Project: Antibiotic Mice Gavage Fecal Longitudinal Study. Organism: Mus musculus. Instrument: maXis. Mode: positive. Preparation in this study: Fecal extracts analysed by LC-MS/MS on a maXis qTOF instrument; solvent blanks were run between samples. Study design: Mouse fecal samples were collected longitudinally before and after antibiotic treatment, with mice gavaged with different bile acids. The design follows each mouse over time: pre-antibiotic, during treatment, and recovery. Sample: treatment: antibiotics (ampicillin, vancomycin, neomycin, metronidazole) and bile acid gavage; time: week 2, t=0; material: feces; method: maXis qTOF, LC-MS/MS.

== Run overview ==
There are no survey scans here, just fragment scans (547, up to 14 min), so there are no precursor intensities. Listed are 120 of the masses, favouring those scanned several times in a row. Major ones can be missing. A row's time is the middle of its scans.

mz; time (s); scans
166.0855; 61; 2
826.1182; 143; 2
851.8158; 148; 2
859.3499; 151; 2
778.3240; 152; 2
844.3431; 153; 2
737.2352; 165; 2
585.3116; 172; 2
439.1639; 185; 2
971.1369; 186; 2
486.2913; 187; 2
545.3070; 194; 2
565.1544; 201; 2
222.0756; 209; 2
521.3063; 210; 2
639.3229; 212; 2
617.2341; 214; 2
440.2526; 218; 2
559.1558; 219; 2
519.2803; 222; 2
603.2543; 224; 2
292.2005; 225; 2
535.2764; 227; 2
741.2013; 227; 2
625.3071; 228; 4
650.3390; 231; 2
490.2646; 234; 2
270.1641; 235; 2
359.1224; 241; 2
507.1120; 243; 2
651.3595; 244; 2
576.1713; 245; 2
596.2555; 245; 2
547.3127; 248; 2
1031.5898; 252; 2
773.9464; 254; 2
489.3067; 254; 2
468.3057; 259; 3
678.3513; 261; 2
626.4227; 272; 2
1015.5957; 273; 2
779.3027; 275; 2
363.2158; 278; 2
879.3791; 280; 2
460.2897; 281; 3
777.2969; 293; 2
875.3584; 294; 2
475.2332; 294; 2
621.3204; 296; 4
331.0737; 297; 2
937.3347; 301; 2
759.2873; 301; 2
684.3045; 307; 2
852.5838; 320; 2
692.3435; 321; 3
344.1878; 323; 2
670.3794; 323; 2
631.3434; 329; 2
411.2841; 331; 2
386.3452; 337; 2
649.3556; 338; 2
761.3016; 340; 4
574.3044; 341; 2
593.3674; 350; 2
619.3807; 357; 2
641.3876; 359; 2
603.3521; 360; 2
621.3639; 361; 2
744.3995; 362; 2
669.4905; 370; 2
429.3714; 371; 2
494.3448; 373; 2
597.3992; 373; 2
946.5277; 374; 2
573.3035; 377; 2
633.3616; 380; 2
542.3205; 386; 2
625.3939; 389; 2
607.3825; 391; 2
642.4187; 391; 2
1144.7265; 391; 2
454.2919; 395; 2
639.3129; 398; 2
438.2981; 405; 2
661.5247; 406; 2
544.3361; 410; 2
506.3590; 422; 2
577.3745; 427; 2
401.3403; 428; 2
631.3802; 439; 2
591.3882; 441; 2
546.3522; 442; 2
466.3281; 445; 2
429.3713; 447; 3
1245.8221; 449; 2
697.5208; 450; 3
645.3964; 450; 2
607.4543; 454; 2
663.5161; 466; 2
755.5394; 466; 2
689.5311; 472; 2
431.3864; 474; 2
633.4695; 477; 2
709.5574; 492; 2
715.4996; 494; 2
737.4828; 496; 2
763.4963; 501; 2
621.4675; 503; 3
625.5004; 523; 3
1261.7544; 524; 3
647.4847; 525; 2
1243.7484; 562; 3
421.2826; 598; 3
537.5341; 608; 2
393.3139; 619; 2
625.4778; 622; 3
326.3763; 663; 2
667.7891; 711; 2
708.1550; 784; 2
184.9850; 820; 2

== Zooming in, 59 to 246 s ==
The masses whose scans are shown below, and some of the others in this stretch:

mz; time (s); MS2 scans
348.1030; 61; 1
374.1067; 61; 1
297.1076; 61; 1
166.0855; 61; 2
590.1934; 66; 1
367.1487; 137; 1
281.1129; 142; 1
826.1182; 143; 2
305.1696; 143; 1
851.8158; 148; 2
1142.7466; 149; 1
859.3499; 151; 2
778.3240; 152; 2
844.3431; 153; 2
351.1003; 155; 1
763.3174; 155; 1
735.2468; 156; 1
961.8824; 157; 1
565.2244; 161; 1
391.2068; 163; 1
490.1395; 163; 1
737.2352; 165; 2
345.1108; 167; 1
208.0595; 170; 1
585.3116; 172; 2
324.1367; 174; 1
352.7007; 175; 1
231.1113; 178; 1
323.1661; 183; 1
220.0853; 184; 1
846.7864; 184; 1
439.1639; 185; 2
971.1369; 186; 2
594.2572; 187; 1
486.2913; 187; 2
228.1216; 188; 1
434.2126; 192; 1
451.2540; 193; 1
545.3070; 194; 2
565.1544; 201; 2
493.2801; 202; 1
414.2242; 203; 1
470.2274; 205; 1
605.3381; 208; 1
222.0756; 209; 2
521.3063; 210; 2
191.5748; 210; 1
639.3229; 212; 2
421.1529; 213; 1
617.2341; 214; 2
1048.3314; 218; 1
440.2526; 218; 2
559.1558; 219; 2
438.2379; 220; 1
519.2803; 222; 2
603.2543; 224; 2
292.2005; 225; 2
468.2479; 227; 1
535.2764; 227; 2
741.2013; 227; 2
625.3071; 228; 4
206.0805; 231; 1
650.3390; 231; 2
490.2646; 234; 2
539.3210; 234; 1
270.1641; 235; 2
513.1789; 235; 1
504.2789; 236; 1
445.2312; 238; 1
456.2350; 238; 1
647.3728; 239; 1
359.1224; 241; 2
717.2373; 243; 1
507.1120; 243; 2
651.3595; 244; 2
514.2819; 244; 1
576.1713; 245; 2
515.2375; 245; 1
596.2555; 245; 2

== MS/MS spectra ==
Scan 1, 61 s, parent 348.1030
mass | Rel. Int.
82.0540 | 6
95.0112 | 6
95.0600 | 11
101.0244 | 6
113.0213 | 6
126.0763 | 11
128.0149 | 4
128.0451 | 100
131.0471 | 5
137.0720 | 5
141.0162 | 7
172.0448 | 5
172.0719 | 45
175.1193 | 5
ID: [M+H]+ of C12H17N3O9; probably Cc1ncc([N+](=O)[O-])n1CCOC1OC(C(=O)O)C(O)C(O)C1O or a near isomer. Class: Organooxygen compounds.
Fragment ions:
- 95.0600 C5H7N2+
- 128.0451 C4H6N3O2+
- 172.0448 C3H10NO7+

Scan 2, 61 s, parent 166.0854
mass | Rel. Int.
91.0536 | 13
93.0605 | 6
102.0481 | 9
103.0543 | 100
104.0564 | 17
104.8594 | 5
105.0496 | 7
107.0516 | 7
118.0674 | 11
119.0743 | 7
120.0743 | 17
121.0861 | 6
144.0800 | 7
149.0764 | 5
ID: Ion formula probably C9H12NO2+. This spectrum alone may not be enough to confirm it.
Fragment ions:
- 91.0536 C7H7+ loss of C2H5NO2
- 103.0543 C8H7+ loss of CH5NO2

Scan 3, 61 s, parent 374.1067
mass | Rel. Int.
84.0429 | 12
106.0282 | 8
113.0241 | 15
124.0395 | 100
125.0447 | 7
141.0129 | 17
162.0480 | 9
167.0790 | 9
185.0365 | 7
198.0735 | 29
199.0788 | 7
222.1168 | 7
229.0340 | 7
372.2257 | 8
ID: Ion formula probably C15H20NO10+. A better scan would help confirm this.
Fragment ions:
- 106.0282 C6H4NO+
- 124.0395 C6H6NO2+
- 229.0340 C9H9O7+

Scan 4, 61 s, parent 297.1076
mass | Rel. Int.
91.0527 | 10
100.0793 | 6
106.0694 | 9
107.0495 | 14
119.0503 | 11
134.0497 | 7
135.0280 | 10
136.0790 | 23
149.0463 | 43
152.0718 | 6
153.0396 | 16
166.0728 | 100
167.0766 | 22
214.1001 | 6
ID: Fragments with one fitting formula: 107.0495 C7H7O+.

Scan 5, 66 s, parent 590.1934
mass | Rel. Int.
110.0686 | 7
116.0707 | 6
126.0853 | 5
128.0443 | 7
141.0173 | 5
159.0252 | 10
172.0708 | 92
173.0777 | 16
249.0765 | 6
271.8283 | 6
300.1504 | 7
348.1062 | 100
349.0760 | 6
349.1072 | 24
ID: Fragments with one fitting formula: 172.0708 C6H10N3O3+, 116.0707 C5H10NO2+.

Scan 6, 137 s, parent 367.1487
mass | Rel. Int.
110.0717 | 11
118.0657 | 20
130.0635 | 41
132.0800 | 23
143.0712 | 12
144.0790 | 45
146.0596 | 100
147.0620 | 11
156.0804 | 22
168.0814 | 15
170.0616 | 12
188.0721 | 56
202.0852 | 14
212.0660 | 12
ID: Ion formula probably C17H23N2O7+. A better scan would help confirm this.

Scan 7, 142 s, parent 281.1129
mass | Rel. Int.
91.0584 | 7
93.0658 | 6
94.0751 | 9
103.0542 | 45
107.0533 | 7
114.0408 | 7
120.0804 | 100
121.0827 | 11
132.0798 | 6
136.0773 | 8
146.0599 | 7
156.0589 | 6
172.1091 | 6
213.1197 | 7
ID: C13H17N2O5+; most likely C13H16N2O5 as [M+H]+. No structure assigned. Class: Carboxylic acids and derivatives. A better scan would help confirm this.
Fragment ions:
- 93.0658 C2H9N2O2+
- 103.0542 C8H7+
- 120.0804 C8H10N+
- 132.0798 C9H10N+
- 146.0599 C9H8NO+
Chance of each structure for C13H16N2O5 [M+H]+:
- H-phe-asp-oh, NC(Cc1ccccc1)C(=O)NC(CC(=O)O)C(=O)O 0.44
- Asp-Phe, NC(CC(=O)O)C(=O)NC(Cc1ccccc1)C(=O)O 0.08
- something else 0.48

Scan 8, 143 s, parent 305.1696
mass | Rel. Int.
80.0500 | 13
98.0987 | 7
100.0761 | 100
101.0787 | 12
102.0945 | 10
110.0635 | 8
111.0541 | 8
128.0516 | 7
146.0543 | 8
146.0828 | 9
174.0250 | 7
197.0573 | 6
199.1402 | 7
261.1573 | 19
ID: Fragments with one fitting formula: 111.0541 C5H7N2O+, 100.0761 C5H10NO+.

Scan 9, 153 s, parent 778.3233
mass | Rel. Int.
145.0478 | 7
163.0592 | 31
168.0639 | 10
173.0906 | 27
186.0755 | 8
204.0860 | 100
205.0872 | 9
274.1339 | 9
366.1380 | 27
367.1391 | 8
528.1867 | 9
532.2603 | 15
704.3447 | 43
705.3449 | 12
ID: Fragments with one fitting formula: 173.0906 C7H13N2O3+.

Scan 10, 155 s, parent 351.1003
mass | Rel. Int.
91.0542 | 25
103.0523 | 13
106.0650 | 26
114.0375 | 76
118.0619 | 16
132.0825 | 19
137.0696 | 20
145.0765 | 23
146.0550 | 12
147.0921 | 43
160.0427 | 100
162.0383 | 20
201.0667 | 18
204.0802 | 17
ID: C16H19N2O5S+; most likely C16H18N2O5S as [M+H]+. No structure assigned.
Fragment ions:
- 91.0542 C7H7+
- 106.0650 C7H8N+
- 114.0375 C5H8NS+
- 137.0696 C7H9N2O+
- 160.0427 C6H10NO2S+
- 162.0383 C5H8NO5+
- 204.0802 C15H10N+

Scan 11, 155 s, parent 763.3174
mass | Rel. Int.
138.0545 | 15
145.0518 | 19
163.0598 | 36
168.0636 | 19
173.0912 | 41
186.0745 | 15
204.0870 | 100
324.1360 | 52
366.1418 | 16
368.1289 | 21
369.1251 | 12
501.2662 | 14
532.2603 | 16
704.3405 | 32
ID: Fragments with one fitting formula: 173.0912 C7H13N2O3+, 138.0545 C7H8NO2+.

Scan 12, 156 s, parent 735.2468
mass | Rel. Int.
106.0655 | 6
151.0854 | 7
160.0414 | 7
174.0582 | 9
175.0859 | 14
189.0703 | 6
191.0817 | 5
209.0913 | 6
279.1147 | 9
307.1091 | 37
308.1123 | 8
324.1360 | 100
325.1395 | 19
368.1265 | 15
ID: Ion formula probably C32H43N6O10S2+. Class: Carboxylic acids and derivatives.
Fragment ions:
- 106.0655 C7H8N+
- 151.0854 C8H11N2O+
- 160.0414 C6H10NO2S+
- 174.0582 C7H12NO2S+
- 175.0859 C10H11N2O+
- 191.0817 C10H11N2O2+
- 209.0913 C10H13N2O3+

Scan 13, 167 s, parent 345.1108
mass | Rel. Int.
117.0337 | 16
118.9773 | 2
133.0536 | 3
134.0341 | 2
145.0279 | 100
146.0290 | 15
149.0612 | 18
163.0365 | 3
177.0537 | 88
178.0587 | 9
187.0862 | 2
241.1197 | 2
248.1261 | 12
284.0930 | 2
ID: Ion formula probably C19H18FO5+. A better scan would help confirm this.
Fragment ions:
- 177.0537 C10H9O3+
Chance of each structure for C19H17FO5 [M+H]+:
- COc1cc(C=CC(=O)OC(C)C(=O)c2ccc(F)cc2)ccc1O 0.17
- something else 0.83

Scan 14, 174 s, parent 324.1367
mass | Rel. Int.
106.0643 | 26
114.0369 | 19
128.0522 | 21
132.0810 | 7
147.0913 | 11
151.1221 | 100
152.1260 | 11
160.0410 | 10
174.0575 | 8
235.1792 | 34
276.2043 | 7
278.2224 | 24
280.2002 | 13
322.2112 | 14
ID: Ion formula probably C15H22N3O3S+.
Fragment ions:
- 106.0643 C7H8N+
- 114.0369 C5H8NS+
- 128.0522 C6H10NS+
- 132.0810 C9H10N+
- 147.0913 C9H11N2+
- 151.1221 C9H15N2+
- 160.0410 C6H10NO2S+
- 174.0575 C7H12NO2S+
Chance of each structure for C15H21N3O3S [M+H]+:
- CC1(C)SC(CNC(=O)C(N)c2ccccc2)NC1C(=O)O 0.47
- CC1(C)SC(C(N)C(=O)NCc2ccccc2)NC1C(=O)O 0.05
- something else 0.48

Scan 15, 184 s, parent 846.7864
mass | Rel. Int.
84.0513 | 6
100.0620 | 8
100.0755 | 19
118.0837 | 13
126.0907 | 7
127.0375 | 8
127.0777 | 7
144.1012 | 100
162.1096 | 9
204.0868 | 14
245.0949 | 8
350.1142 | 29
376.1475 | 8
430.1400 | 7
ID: Fragments with one fitting formula: 100.0755 C5H10NO+.

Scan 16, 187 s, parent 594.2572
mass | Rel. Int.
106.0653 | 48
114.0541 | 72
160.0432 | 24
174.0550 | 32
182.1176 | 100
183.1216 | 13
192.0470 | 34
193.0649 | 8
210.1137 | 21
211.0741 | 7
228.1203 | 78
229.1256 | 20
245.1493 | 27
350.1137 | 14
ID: Fragments with one fitting formula: 114.0541 C5H8NO2+, 106.0653 C7H8N+.

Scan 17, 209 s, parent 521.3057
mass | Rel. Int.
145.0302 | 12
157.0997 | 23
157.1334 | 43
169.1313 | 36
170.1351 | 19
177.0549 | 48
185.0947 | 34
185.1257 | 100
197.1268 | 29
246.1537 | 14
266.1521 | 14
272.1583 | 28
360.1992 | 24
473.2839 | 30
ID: Fragments with one fitting formula: 157.1334 C8H17N2O+, 157.0997 C12H13+.

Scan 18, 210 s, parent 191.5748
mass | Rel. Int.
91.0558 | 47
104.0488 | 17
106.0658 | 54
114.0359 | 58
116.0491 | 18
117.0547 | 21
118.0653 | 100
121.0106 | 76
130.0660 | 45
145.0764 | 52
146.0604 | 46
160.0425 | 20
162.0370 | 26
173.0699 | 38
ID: Unknown.

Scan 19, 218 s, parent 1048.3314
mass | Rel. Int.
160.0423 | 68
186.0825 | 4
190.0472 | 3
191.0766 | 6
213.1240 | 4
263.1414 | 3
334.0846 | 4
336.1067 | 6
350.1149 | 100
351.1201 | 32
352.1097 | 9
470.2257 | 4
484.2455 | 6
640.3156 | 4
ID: [M+H]+ of C48H57N9O12S3; a weak lead is CC1(C)SC(C(NC(=O)C(N)c2ccccc2)C(=O)NC(C(=O)NC(C(=O)NC(C(=O)NC2C(=O)N3C2SC(C)(C)C3C(=O)O)c2ccccc2)C2NC(C(=O)O)C(C)(C)S2)c2ccccc2)NC1C(=O)O or something close to it.
Fragment ions:
- 160.0423 C6H10NO2S+
- 191.0766 C5H11N4O4+

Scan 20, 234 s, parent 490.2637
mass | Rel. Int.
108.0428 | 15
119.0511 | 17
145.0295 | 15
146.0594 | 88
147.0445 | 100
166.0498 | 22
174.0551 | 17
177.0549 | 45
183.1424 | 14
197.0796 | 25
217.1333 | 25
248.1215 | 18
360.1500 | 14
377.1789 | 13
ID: Composition C24H36N5O6+; not identified further. A better scan would help confirm this.

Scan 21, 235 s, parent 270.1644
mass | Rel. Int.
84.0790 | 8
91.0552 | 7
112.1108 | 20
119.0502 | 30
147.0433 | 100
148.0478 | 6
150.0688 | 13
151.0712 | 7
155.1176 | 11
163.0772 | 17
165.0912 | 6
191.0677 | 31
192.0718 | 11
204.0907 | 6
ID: Fragments with one fitting formula: 155.1176 C8H15N2O+, 112.1108 C7H14N+.

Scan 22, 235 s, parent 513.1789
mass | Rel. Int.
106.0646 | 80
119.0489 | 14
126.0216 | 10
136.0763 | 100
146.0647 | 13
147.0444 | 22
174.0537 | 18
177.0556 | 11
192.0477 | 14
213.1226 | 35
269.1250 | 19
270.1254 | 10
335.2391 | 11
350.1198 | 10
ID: Fragments with one fitting formula: 106.0646 C7H8N+.

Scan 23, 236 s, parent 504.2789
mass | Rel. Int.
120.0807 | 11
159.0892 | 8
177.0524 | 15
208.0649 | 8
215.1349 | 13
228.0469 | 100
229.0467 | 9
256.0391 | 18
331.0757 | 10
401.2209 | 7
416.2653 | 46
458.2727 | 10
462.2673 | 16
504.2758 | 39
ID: Precursor loses C2H2O to 462.2673, CH2O2 to 458.2727. Fragments with one fitting formula: 120.0807 C8H10N+.

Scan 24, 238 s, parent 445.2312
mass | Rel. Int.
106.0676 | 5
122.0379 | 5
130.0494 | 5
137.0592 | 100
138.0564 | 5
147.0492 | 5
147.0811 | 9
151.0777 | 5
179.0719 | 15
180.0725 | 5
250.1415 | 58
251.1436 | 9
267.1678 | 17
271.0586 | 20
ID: [M+H]+ of C24H32N2O6; best candidate, uncertain: JBIR-94, COc1cc(CCC(=O)NCCCCNC(=O)CCc2ccc(O)c(OC)c2)ccc1O. Class: Phenols.
Fragment ions:
- 130.0494 C5H8NO3+
- 137.0592 C8H9O2+
- 179.0719 C13H9N+•
- 250.1415 C14H20NO3+
- 267.1678 C14H23N2O3+
- 271.0586 C15H11O5+
Chance of each structure for C24H32N2O6 [M+H]+:
- JBIR-94, COc1cc(CCC(=O)NCCCCNC(=O)CCc2ccc(O)c(OC)c2)ccc1O 0.54
- COc1ccc(CCC(=O)NCCCCNC(=O)CCc2ccc(OC)c(O)c2)cc1O (in silico) 0.03
- something else 0.43

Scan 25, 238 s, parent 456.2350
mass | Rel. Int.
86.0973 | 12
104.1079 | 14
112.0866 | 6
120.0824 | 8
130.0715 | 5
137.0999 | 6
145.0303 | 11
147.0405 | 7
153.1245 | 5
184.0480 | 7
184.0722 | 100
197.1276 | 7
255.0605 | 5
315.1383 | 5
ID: Ion formula probably C19H39NO9P+. Class: Glycerophospholipids.
Fragment ions:
- 184.0722 C5H15NO4P+
- 255.0605 C8H16O7P+
Chance of each structure for C19H38NO9P [M+H]+:
- CCCCCC(=O)OC(COC(=O)CCCCO)COP(=O)([O-])OCC[N+](C)(C)C (in silico) 0.06
- CCOC(=O)CCCCCCCC(=O)OC(CO)COP(=O)([O-])OCC[N+](C)(C)C (in silico) 0.04
- something else 0.90

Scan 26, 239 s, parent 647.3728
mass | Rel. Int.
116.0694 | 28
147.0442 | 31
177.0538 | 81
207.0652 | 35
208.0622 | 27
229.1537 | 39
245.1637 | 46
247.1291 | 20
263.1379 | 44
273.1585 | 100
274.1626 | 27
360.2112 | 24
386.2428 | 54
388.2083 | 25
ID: Fragments with one fitting formula: 116.0694 C5H10NO2+.

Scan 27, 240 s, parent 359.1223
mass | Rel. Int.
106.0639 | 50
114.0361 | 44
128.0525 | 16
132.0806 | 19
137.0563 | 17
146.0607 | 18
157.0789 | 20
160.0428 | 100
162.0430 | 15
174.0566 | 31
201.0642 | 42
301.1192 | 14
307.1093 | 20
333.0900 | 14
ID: Fragments with one fitting formula: 132.0806 C9H10N+, 106.0639 C7H8N+.

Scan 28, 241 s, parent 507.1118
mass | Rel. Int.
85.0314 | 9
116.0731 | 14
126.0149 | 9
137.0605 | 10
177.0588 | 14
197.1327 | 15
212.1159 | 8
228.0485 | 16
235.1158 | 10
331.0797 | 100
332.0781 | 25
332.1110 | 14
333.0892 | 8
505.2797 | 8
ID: C23H23O13+; most likely C23H22O13 as [M+H]+. No structure assigned. Class: Flavonoids.
Fragment ions:
- 197.1327 C15H17+
- 331.0797 C17H15O7+
Chance of each structure for C23H22O13 [M+H]+:
- 7-GlcA tricin, COc1cc(-c2cc(=O)c3c(O)cc(OC4OC(C(=O)O)C(O)C(O)C4O)cc3o2)cc(OC)c1O 0.24
- COc1ccc(-c2cc(=O)c3c(O)c(OC)c(OC4OC(C(=O)O)C(O)C(O)C4O)cc3o2)cc1O 0.12
- 5,2',6'-Trihydroxy-7,8-dimethoxyflavone 2'-glucuronide, COc1cc(O)c2c(=O)cc(-c3c(O)cccc3OC3OC(C(=O)O)C(O)C(O)C3O)oc2c1OC 0.06
- COc1cc(-c2cc(=O)c3c(O)cc(OC4OC(C(=O)O)C(O)C(O)C4O)cc3o2)cc(O)c1OC 0.06
- something else 0.52

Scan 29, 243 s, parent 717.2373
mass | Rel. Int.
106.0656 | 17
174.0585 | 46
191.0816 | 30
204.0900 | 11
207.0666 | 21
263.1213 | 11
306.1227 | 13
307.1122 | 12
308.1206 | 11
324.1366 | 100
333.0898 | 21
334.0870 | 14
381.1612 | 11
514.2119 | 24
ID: Ion formula probably C32H41N6O9S2+.
Fragment ions:
- 106.0656 C7H8N+
- 174.0585 C7H12NO2S+
- 191.0816 C10H11N2O2+
- 204.0900 C6H14N5OS+
Chance of each structure for C32H40N6O9S2 [M+H]+:
- CC1(C)SC(CN(C(=O)O)C(=O)C(NC(=O)C(NC(=O)C(N)c2ccccc2)C2NC(C(=O)O)C(C)(C)S2)c2ccccc2)NC1C(=O)O 0.23
- CC1(C)SC(C(NC(=O)C(NC(=O)C(NC(=O)C(N)c2ccccc2)C2NC(C(=O)O)C(C)(C)S2)c2ccccc2)C(=O)O)NC1C(=O)O 0.08
- something else 0.69

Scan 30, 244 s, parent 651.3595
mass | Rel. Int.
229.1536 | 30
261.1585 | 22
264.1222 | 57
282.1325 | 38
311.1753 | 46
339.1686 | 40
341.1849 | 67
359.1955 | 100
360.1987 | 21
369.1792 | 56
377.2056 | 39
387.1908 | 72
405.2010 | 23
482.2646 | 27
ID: C32H51N4O10+; most likely C32H50N4O10 as [M+H]+. No structure assigned. Class: Carboxylic acids and derivatives.
Fragment ions:
- 229.1536 C11H21N2O3+
- 261.1585 C15H21N2O2+
- 264.1222 C14H18NO4+
- 282.1325 C14H20NO5+
- 311.1753 C19H23N2O2+
- 339.1686 C20H23N2O3+
- 341.1849 C20H25N2O3+
- 359.1955 C20H27N2O4+
- 369.1792 C21H25N2O4+
- 377.2056 C20H29N2O5+
- 387.1908 C21H27N2O5+
- 405.2010 C21H29N2O6+
- 482.2646 C29H38O6+•
Chance of each structure for C32H50N4O10 [M+H]+:
- CC(C)CC(NC(=O)C(Cc1ccccc1)NCC(=O)C(O)C(O)C(O)CO)C(=O)NC(CC(C)C)C(=O)N1CCCC1C(=O)O (in silico) 0.18
- something else 0.82

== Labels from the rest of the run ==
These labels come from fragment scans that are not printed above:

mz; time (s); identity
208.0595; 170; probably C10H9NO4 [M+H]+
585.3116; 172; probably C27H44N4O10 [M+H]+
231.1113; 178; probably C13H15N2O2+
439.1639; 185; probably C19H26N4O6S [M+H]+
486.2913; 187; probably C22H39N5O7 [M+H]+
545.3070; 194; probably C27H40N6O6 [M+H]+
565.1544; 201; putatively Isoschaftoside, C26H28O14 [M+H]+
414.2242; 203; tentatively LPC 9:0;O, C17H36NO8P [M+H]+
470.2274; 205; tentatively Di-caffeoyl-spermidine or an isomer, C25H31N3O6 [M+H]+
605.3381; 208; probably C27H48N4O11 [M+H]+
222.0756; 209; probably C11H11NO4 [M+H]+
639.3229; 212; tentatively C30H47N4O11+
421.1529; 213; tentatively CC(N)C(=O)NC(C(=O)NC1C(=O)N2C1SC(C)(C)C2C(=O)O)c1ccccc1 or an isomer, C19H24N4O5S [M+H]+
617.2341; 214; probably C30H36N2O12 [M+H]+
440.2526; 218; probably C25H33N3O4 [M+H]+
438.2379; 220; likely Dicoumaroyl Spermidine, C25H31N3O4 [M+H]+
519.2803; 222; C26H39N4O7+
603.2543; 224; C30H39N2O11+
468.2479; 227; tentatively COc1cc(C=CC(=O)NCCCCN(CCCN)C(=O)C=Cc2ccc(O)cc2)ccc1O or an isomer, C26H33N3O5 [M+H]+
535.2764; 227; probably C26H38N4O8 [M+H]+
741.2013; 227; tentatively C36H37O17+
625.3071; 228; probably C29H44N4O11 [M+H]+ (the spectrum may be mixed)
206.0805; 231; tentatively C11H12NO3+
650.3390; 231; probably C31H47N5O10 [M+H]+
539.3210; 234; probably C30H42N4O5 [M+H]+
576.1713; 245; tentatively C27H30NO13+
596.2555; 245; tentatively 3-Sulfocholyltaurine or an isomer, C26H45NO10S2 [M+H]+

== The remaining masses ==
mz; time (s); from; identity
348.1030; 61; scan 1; likely Cc1ncc([N+](=O)[O-])n1CCOC1OC(C(=O)O)C(O)C(O)C1O or an isomer, C12H17N3O9 [M+H]+
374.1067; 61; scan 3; tentatively C15H20NO10+
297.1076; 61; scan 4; no label
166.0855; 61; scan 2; tentatively C9H12NO2+
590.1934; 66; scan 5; no label
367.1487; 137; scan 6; tentatively C17H23N2O7+
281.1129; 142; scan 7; probably C13H16N2O5 [M+H]+
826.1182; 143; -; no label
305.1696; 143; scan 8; no label
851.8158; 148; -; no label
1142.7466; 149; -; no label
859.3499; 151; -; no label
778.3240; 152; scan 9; no label
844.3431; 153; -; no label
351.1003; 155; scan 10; probably C16H18N2O5S [M+H]+
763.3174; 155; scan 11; no label
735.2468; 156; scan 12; tentatively C32H43N6O10S2+
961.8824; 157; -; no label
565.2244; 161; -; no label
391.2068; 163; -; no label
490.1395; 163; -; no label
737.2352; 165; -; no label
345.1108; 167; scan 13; tentatively C19H18FO5+
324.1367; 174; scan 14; tentatively C15H22N3O3S+
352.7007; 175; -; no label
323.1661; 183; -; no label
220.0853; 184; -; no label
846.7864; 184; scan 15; no label
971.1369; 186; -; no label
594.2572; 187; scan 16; no label
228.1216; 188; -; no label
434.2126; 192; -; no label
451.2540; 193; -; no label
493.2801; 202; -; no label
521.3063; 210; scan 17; no label
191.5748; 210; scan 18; no label
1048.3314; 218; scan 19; tentatively CC1(C)SC(C(NC(=O)C(N)c2ccccc2)C(=O)NC(C(=O)NC(C(=O)NC(C(=O)NC2C(=O)N3C2SC(C)(C)C3C(=O)O)c2ccccc2)C2NC(C(=O)O)C(C)(C)S2)c2ccccc2)NC1C(=O)O or an isomer, C48H57N9O12S3 [M+H]+
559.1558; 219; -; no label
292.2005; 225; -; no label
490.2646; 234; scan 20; probably C24H36N5O6+
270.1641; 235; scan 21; no label
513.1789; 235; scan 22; no label
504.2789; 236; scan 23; no label
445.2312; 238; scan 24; tentatively JBIR-94, C24H32N2O6 [M+H]+
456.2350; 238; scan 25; tentatively C19H39NO9P+
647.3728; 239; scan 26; no label
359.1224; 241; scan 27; no label
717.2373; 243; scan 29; tentatively C32H41N6O9S2+
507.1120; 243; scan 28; probably C23H22O13 [M+H]+
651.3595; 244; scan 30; probably C32H50N4O10 [M+H]+
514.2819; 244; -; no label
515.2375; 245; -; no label